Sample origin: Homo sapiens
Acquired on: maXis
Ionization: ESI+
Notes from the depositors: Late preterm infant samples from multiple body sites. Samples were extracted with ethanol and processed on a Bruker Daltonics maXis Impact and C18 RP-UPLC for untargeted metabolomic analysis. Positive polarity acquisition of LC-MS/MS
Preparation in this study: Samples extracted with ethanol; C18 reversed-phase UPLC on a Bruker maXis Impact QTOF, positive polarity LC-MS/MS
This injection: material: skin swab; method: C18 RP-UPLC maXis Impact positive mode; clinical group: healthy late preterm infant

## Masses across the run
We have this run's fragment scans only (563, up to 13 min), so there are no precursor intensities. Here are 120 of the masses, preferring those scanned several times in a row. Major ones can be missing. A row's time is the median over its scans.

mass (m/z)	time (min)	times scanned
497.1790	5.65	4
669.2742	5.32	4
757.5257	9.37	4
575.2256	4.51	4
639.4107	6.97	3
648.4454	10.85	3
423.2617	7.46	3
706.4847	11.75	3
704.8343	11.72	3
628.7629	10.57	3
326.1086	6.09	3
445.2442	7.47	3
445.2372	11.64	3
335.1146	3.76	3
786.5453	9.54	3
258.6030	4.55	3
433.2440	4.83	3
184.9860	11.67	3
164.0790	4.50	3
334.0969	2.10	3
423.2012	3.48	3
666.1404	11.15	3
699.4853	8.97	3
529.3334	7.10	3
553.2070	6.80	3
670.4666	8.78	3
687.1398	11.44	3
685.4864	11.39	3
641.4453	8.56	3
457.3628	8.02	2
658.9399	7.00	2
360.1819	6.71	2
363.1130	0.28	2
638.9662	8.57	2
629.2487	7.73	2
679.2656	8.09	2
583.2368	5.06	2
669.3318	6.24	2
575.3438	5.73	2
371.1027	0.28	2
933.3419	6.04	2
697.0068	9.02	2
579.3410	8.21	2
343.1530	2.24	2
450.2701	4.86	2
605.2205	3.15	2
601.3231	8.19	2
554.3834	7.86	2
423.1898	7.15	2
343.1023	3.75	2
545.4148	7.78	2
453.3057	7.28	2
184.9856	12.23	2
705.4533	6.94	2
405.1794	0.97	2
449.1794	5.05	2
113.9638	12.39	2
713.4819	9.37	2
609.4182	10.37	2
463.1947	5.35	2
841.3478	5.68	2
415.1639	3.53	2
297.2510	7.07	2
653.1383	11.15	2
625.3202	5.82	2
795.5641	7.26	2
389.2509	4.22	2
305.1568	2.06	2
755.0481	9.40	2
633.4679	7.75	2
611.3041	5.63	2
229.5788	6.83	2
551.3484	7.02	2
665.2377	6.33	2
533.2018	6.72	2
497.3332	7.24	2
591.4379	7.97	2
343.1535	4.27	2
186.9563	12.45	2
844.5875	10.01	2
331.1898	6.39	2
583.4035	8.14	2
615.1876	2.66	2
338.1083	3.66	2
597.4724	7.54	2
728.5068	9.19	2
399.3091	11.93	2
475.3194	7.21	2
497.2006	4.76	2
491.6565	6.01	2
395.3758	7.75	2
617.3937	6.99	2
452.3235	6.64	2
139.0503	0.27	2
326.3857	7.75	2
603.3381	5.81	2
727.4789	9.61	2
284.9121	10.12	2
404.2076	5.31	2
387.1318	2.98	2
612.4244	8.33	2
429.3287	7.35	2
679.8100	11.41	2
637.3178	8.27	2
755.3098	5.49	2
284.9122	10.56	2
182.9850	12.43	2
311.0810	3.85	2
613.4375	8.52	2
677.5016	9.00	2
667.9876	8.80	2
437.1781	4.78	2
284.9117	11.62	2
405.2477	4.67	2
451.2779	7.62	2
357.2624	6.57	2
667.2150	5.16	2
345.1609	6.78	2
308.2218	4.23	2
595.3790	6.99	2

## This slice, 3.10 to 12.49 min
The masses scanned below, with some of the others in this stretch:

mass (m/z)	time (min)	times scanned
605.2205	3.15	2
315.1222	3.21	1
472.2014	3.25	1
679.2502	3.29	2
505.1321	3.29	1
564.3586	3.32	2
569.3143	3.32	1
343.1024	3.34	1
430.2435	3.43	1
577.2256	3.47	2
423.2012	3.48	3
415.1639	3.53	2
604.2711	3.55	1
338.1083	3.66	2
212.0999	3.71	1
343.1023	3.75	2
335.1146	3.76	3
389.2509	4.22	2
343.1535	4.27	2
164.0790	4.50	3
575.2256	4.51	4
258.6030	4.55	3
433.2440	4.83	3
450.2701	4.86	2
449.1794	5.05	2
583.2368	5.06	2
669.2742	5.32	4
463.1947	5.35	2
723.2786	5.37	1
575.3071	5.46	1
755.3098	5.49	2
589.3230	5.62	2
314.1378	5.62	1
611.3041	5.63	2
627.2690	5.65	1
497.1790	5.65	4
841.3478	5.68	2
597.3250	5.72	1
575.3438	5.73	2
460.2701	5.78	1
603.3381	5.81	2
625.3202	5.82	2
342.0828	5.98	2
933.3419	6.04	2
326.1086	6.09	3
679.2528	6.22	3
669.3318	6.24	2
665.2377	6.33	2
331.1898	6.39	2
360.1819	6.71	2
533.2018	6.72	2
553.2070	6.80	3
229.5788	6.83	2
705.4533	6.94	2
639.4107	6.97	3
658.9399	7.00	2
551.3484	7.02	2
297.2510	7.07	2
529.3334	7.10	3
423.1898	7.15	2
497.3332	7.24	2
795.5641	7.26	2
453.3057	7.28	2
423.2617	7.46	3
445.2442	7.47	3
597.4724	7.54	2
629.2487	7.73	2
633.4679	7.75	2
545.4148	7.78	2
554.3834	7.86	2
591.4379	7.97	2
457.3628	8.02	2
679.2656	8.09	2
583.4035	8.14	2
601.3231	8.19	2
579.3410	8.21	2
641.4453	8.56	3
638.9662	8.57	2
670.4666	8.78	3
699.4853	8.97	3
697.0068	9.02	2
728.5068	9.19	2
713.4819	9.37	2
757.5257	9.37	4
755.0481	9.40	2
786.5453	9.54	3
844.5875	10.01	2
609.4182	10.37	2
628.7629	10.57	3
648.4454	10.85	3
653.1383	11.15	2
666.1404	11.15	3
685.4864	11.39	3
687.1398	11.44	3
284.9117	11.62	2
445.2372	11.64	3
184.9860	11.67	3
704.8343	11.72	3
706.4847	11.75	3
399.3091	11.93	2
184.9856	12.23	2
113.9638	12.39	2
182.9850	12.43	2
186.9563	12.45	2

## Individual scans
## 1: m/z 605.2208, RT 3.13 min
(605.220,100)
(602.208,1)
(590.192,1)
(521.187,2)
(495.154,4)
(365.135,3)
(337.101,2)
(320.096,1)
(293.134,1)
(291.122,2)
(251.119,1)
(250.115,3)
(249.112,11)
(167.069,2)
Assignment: [M+Na]+ of C28H38O13; a weak lead is COc1cc(C2c3c(cc(OC)c(OC)c3O)CC(CO)C2COC2OC(CO)C(O)C(O)C2O)cc(OC)c1O or something close to it.
Fragment ions: 605.220 = C28H38NaO13+ (precursor); 365.135 = C20H22NaO5+; 337.101 = C9H21O13+

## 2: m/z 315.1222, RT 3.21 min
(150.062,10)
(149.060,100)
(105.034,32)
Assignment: Tentatively Diethylene glycol dibenzoate, O=C(OCCOCCOC(=O)c1ccccc1)c1ccccc1 (C18H18O5, [M+H]+). This scan alone may not settle the call.
Fragment ions: 149.060 = C9H9O2+; 105.034 = C7H5O+
Possible structures for C18H18O5 [M+H]+ (probability): 0.66 Diethylene glycol dibenzoate, O=C(OCCOCCOC(=O)c1ccccc1)c1ccccc1; 0.34 something else

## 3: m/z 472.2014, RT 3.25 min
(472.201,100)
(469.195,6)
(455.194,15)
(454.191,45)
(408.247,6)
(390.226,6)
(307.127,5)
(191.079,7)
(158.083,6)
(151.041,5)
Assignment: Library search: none. No formula scored well. Losses from the precursor: H2O to 454.191.

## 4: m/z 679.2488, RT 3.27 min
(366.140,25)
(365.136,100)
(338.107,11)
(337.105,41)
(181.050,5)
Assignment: Best ion formula, uncertain: C38H40NaO10+. Another ion of the same compound would help confirm this.
Fragment ions: 181.050 = C9H9O4+

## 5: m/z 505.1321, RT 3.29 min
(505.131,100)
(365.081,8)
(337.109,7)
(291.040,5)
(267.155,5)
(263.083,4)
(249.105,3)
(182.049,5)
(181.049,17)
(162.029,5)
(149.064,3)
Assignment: Ion C22H26NaO12+, likely [M+Na]+ of C22H26O12; structure open.
Fragment ions: 505.131 = C22H26NaO12+ (precursor); 365.081 = C15H18NaO9+
Possible structures for C22H26O12 [M+Na]+ (probability): 0.18 4-Hydroxy-2-methoxyphenol 1-O-(6-O-syringoyl)glucoside, COc1cc(O)ccc1OC1OC(COC(=O)c2cc(OC)c(O)c(OC)c2)C(O)C(O)C1O; 0.07 COc1cc(OC2OC(COC(=O)c3cc(OC)c(O)c(OC)c3)C(O)C(O)C2O)ccc1O; 0.75 something else

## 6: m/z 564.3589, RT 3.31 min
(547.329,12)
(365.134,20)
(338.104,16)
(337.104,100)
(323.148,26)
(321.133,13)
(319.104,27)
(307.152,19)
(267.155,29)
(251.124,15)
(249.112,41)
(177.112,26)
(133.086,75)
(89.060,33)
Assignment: [M+NH4]+ of C24H50O13, probably dodecaethylene glycol, OCCOCCOCCOCCOCCOCCOCCOCCOCCOCCOCCOCCO.

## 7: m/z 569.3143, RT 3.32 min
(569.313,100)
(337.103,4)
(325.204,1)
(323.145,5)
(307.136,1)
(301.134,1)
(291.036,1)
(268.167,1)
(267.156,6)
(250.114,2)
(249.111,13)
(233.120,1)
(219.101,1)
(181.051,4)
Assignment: Appears at about the same time as scan 6, and the two masses fit one molecule, C24H50O13, as [M+NH4]+ there and [M+Na]+ here. Tentatively dodecaethylene glycol, OCCOCCOCCOCCOCCOCCOCCOCCOCCOCCOCCOCCO (C24H50O13, [M+Na]+). Another ion of the same compound would help confirm this.
Fragment ions: 569.313 = C24H50NaO13+ (precursor); 233.120 = C14H17O3+; 181.051 = C9H9O4+

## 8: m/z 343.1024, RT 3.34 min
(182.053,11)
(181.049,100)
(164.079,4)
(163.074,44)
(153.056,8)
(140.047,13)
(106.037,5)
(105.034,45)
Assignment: [M+H-H2O]+ of C15H20O10; a weak lead is COc1cc(C(=O)OCC2OC(O)C(O)C(O)C2O)cc(OC)c1O or something close to it.
Fragment ions: 181.049 = C9H9O4+; 163.074 = C10H11O2+; 153.056 = C8H9O3+; 105.034 = C7H5O+
Possible structures for C15H20O10 [M+H-H2O]+ (probability): 0.30 COc1cc(C(=O)OCC2OC(O)C(O)C(O)C2O)cc(OC)c1O; 0.08 Benzoic acid + 1O, 2MeO, O-Hex, COc1cc(C(=O)OC2OC(CO)C(O)C(O)C2O)cc(OC)c1O; 0.05 COc1cc(C(=O)OC2C(O)OC(CO)C(O)C2O)cc(OC)c1O; 0.04 COc1cc(C(=O)OC2C(O)C(O)OC(CO)C2O)cc(OC)c1O (in silico); 0.53 something else

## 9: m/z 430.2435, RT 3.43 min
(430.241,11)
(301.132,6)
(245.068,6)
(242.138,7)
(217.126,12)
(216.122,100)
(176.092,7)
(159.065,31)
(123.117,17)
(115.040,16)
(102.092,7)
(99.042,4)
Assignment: [M+H]+ of C21H35NO8, probably COC(=O)CCC(=O)OCCN1C(C)(C)CC(OC(=O)CCC(=O)OC)CC1(C)C.
Fragment ions: 430.241 = C21H36NO8+ (precursor); 301.132 = C14H21O7+; 245.068 = C10H13O7+; 242.138 = C12H20NO4+; 216.122 = C10H18NO4+; 176.092 = C7H14NO4+; 159.065 = C7H11O4+ (*CCOC(=O)CCC(=O)OC); 123.117 = C9H15+; 115.040 = C5H7O3+ (*C(=O)CCC(=O)OC); 102.092 = C5H12NO+
Possible structures for C21H35NO8 [M+H]+ (probability): 0.77 COC(=O)CCC(=O)OCCN1C(C)(C)CC(OC(=O)CCC(=O)OC)CC1(C)C; 0.23 something else

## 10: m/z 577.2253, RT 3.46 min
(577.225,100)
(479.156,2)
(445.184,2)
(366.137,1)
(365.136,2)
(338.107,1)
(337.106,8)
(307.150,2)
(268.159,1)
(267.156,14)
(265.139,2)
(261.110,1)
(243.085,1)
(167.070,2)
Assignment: Best ion formula, uncertain: C27H38NaO12+.
Fragment ions: 577.225 = C27H38NaO12+ (precursor); 445.184 = C22H30NaO8+; 365.136 = C20H22NaO5+; 337.106 = C18H18NaO5+; 267.156 = C13H24NaO4+; 265.139 = C13H22NaO4+; 167.070 = C9H11O3+
Possible structures for C27H38O12 [M+Na]+ (probability): 0.44 Ssioriside, COc1cc(CC(CO)C(COC2OCC(O)C(O)C2O)Cc2cc(OC)c(O)c(OC)c2)cc(OC)c1O; 0.56 something else

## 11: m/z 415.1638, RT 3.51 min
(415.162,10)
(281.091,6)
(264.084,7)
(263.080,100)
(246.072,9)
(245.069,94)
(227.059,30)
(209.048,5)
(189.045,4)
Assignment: Best ion formula, uncertain: C19H27O10+. May be an in-source fragment. Some main peaks are unassigned, so the spectrum may be mixed.

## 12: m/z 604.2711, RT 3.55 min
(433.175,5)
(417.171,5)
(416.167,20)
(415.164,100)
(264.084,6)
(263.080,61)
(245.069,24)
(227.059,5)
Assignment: Best ion formula, uncertain: C30H39N5NaO7+. Another ion of the same compound would help confirm this.

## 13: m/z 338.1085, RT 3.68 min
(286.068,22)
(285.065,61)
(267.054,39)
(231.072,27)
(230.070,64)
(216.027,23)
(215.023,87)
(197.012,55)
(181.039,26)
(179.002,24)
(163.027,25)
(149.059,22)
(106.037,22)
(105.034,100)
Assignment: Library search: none. No formula scored well.

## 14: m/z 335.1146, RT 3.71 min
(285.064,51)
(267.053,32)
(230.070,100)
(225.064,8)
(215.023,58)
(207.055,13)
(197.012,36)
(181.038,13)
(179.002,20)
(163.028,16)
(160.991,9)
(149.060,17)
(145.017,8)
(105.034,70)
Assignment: Reads as metal adduct ion.

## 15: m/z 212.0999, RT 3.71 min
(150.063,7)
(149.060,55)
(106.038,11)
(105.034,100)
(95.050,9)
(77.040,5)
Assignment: [M+H]+ of C11H14O4, probably 2-(2-Hydroxyethoxy)ethyl benzoate, O=C(OCCOCCO)c1ccccc1. Likely class: Benzene and substituted derivatives. The selected precursor is its M+1 isotope peak.

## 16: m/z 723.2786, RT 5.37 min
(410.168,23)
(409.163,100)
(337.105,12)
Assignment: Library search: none. Ranked ion formulas (unconfirmed): C42H43O11+ 0.14.

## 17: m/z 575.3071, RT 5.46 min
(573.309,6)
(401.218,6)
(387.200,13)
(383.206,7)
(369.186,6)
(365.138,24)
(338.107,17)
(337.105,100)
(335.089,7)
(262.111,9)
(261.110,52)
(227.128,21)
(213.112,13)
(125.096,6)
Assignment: Best ion formula, uncertain: C28H47O12+. This scan alone may not settle the call. Some main peaks are unassigned, so the spectrum may be mixed.

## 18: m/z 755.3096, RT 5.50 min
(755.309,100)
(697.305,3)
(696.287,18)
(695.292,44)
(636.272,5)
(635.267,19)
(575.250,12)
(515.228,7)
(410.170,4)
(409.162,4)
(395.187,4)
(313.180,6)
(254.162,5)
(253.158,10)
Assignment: Best ion formula, uncertain: C34H52NaO17+.
Fragment ions: 755.309 = C34H52NaO17+ (precursor); 575.250 = C28H40NaO11+

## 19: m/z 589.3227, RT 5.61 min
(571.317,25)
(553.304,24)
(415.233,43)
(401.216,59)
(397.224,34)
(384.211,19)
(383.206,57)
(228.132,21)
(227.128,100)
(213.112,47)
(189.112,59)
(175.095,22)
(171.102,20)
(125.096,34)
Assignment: Best ion formula, uncertain: C29H49O12+.
Fragment ions: 571.317 = C29H47O11+ (loss of H2O); 553.304 = C29H45O10+ (loss of 2 H2O); 415.233 = C21H35O8+; 401.216 = C20H33O8+; 397.224 = C21H33O7+; 383.206 = C20H31O7+; 227.128 = C12H19O4+; 213.112 = C11H17O4+; 189.112 = C9H17O4+; 175.095 = C8H15O4+; 171.102 = C9H15O3+; 125.096 = C8H13O+

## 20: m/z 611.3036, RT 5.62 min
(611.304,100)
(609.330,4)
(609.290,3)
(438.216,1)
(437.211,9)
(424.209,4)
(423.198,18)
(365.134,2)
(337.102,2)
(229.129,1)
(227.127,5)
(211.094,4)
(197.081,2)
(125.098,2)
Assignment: Best ion formula, uncertain: C29H48NaO12+.
Fragment ions: 611.304 = C29H48NaO12+ (precursor); 437.211 = C21H34NaO8+; 211.094 = C9H16NaO4+; 197.081 = C10H13O4+; 125.098 = C8H13O+

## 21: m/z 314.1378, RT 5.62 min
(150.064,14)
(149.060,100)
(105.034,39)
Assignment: Best ion formula, uncertain: C18H20NO4+. This scan alone may not settle the call.
Fragment ions: 149.060 = C9H9O2+; 105.034 = C7H5O+

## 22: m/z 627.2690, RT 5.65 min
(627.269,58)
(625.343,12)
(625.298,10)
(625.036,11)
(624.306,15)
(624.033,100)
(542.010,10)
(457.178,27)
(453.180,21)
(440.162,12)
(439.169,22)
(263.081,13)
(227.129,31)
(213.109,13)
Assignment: Best ion formula, uncertain: C36H39N2O8+. Another ion of the same compound would help confirm this.

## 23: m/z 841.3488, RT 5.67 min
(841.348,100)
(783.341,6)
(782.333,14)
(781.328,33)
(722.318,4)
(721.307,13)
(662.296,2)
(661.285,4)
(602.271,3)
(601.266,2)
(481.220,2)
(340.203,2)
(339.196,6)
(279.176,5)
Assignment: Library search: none. No formula scored well. Losses from the precursor: C2H4O2 to 781.328, C6H12O6 to 661.285.

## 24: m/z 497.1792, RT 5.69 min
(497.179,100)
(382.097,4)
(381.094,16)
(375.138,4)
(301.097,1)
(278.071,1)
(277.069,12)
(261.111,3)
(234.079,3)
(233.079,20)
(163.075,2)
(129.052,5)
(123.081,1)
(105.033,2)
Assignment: Ion C25H30NaO9+, likely [M+Na]+ of C25H30O9; structure open. Likely class: Benzene and substituted derivatives.
Fragment ions: 497.179 = C25H30NaO9+ (precursor); 381.094 = C19H18NaO7+; 375.138 = C18H24NaO7+; 129.052 = C4H10NaO3+; 123.081 = C8H11O+

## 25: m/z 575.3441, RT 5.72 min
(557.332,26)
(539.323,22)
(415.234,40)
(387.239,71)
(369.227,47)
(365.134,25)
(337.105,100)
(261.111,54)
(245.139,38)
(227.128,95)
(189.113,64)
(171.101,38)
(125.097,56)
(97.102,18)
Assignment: The ion is C29H51O11+. Likely class: Glycerolipids.
Fragment ions: 557.332 = C29H49O10+ (loss of H2O); 539.323 = C29H47O9+ (loss of 2 H2O); 415.234 = C21H35O8+; 387.239 = C20H35O7+; 369.227 = C20H33O6+; 261.111 = C15H17O4+; 245.139 = C12H21O5+; 227.128 = C12H19O4+; 189.113 = C9H17O4+; 171.101 = C9H15O3+; 125.097 = C8H13O+; 97.102 = C7H13+

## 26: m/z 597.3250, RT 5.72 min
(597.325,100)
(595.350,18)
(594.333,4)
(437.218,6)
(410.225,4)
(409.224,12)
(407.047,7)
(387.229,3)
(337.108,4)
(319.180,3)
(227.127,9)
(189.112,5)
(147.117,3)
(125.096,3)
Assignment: The ion is C29H50NaO11+. This scan alone may not settle the call.
Fragment ions: 597.325 = C29H50NaO11+ (precursor); 437.218 = C21H34NaO8+; 337.108 = C11H22NaO10+; 189.112 = C9H17O4+; 147.117 = C11H15+; 125.096 = C8H13O+

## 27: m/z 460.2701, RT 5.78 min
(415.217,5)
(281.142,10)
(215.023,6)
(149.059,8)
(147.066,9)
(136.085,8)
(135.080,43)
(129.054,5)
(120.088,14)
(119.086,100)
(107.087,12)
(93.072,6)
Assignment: Best ion formula, uncertain: C26H38NO6+. This scan alone may not settle the call.
Fragment ions: 149.059 = C9H9O2+; 147.066 = C6H11O4+; 135.080 = C9H11O+; 129.054 = C6H9O3+; 119.086 = C9H11+; 107.087 = C8H11+; 93.072 = C7H9+

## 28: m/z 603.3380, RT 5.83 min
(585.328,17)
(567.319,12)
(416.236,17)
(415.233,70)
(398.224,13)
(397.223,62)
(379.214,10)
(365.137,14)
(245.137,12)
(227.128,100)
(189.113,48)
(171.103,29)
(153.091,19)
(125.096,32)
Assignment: Best ion formula, uncertain: C30H51O12+.
Fragment ions: 585.328 = C30H49O11+ (loss of H2O); 567.319 = C30H47O10+ (loss of 2 H2O); 415.233 = C21H35O8+; 397.223 = C21H33O7+; 379.214 = C21H31O6+; 245.137 = C12H21O5+; 227.128 = C12H19O4+; 189.113 = C9H17O4+; 171.103 = C9H15O3+; 153.091 = C9H13O2+; 125.096 = C8H13O+

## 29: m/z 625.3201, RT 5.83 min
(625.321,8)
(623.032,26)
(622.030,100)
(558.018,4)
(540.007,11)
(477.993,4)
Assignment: Best ion formula, uncertain: C30H50NaO12+. This scan alone may not settle the call. Some main peaks are unassigned, so the spectrum may be mixed.

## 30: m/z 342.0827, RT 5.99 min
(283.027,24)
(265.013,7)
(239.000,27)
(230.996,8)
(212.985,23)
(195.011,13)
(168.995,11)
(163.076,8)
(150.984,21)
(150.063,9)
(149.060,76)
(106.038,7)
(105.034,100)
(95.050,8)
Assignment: Probably not a sample metabolite as such: calcium adduct ion, CaC17H19N2OCl+.

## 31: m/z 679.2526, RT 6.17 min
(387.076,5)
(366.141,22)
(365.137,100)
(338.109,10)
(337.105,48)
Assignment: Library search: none. Ranked ion formulas (unconfirmed): C40H39O10+ 0.16; C29H43O18+ 0.10.

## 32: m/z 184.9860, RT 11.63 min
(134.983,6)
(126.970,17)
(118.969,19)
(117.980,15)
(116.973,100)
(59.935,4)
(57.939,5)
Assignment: Reads as inorganic or metal-containing ion.

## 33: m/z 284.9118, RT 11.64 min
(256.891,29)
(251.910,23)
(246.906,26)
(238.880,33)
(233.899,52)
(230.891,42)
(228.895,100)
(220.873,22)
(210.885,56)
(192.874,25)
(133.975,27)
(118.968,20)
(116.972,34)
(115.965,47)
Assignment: Reads as inorganic or metal-containing ion.

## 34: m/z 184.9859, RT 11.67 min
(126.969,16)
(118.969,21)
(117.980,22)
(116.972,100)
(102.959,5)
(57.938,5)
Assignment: Reads as inorganic or metal-containing ion.

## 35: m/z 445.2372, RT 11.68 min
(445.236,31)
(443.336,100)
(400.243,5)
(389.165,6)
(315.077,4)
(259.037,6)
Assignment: Best ion formula, uncertain: C20H39NaO7P+. This scan alone may not settle the call. Some main peaks are unassigned, so the spectrum may be mixed.

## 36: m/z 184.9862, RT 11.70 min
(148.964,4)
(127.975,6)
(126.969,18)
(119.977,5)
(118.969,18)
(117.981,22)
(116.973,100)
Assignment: Reads as inorganic or metal-containing ion.

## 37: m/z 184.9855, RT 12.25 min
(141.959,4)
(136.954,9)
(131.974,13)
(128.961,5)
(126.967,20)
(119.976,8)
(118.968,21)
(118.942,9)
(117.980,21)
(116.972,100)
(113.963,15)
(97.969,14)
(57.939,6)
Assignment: Reads as inorganic or metal-containing ion.

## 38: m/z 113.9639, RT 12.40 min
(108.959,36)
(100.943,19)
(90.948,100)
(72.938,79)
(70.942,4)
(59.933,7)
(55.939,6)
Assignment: Reads as inorganic or metal-containing ion.

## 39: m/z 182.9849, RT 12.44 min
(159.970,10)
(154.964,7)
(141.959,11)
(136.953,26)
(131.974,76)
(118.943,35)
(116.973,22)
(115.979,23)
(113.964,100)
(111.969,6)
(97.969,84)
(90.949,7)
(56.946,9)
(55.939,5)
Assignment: Reads as inorganic or metal-containing ion.

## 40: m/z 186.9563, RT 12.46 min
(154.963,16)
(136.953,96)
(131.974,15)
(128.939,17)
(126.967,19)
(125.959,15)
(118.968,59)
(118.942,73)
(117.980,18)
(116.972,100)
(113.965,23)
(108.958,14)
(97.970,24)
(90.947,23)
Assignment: Reads as inorganic or metal-containing ion.

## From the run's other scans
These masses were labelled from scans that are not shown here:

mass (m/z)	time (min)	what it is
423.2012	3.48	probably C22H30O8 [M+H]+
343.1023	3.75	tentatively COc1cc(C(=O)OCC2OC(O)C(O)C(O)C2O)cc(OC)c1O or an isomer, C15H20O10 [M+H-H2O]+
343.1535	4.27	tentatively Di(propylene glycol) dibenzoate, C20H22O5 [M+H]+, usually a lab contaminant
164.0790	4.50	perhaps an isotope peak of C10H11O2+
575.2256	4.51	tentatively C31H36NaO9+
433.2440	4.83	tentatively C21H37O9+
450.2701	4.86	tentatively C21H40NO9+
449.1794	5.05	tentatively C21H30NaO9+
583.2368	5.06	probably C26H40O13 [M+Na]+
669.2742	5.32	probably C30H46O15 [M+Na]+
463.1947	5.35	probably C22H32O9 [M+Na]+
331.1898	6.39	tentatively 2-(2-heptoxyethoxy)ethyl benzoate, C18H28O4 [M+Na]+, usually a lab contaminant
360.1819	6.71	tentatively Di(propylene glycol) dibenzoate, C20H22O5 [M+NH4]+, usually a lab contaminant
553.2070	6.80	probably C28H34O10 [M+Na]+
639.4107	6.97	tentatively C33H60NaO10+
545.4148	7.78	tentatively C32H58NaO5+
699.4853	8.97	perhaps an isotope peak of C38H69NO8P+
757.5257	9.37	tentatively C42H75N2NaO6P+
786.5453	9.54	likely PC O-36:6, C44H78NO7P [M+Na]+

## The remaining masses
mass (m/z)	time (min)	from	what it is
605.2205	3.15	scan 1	tentatively COc1cc(C2c3c(cc(OC)c(OC)c3O)CC(CO)C2COC2OC(CO)C(O)C(O)C2O)cc(OC)c1O or an isomer, C28H38O13 [M+Na]+
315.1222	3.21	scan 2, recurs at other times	tentatively Diethylene glycol dibenzoate, C18H18O5 [M+H]+, usually a lab contaminant (perhaps background, or a peak's tail)
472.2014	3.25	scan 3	unknown
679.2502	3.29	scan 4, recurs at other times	tentatively C38H40NaO10+ (perhaps background, or a peak's tail)
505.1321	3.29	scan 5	probably C22H26O12 [M+Na]+
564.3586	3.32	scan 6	likely dodecaethylene glycol, C24H50O13 [M+NH4]+, usually a lab contaminant
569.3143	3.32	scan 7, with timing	probably [M+Na]+ of the molecule that gives 564.3586 (likely dodecaethylene glycol), usually a lab contaminant
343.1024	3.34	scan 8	tentatively COc1cc(C(=O)OCC2OC(O)C(O)C(O)C2O)cc(OC)c1O or an isomer, C15H20O10 [M+H-H2O]+
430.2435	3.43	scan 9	likely COC(=O)CCC(=O)OCCN1C(C)(C)CC(OC(=O)CCC(=O)OC)CC1(C)C, C21H35NO8 [M+H]+, usually a lab contaminant
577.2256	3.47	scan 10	tentatively C27H38NaO12+
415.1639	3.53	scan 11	tentatively C19H27O10+ (the spectrum may be mixed)
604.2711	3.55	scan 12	tentatively C30H39N5NaO7+
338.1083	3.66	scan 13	unknown
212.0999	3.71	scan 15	perhaps an isotope peak of C11H15O4+
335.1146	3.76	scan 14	probably a metal adduct ion
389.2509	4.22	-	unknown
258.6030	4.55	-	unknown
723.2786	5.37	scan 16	unknown
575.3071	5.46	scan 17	tentatively C28H47O12+ (the spectrum may be mixed)
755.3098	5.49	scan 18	tentatively C34H52NaO17+
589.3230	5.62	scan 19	tentatively C29H49O12+
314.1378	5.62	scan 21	tentatively C18H20NO4+
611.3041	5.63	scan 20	tentatively C29H48NaO12+
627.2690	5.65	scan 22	tentatively C36H39N2O8+
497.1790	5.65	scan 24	probably C25H30O9 [M+Na]+
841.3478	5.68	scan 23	unknown
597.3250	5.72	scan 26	probably C29H50NaO11+
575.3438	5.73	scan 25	C29H51O11+
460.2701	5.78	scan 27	tentatively C26H38NO6+
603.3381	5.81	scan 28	tentatively C30H51O12+
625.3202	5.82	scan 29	tentatively C30H50NaO12+ (the spectrum may be mixed)
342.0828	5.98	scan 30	probably a calcium adduct ion
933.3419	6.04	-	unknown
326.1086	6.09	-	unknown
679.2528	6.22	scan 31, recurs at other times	unknown (perhaps background, or a peak's tail)
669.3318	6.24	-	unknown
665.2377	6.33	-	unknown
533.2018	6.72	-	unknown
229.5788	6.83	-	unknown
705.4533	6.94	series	probably an ethoxylated polymer, in a series 44.026 Da apart in neutral mass
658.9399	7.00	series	probably an ethoxylated polymer, in a series 44.026 Da apart in neutral mass
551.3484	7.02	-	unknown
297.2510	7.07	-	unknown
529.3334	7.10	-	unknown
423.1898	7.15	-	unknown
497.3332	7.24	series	probably an ethoxylated polymer, in a series 44.026 Da apart in neutral mass
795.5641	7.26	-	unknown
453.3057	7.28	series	probably an ethoxylated polymer, in a series 44.026 Da apart in neutral mass
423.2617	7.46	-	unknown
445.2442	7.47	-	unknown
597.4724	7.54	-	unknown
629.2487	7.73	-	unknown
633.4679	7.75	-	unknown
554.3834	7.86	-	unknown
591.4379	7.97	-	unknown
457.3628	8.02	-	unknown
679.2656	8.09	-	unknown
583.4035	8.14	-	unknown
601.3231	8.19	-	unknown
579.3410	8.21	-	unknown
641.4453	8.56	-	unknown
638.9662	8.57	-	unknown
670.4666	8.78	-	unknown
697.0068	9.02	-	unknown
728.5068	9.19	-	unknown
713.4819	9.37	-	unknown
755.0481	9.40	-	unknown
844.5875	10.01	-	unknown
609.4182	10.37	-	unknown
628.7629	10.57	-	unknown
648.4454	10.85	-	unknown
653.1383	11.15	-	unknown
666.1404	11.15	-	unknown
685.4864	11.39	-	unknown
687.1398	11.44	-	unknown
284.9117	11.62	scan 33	probably an inorganic or metal-containing ion
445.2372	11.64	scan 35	tentatively C20H39NaO7P+ (the spectrum may be mixed)
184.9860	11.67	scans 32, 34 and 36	probably an inorganic or metal-containing ion
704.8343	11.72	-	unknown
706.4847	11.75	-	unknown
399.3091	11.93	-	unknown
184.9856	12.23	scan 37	probably an inorganic or metal-containing ion
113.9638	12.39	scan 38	probably an inorganic or metal-containing ion
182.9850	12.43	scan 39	probably an inorganic or metal-containing ion
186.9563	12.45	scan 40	probably an inorganic or metal-containing ion

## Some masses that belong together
- At 3.32 min, 2 masses probably come from one molecule, likely dodecaethylene glycol (C24H50O13), usually a lab contaminant: 564.3586 [M+NH4]+ and 569.3143 [M+Na]+.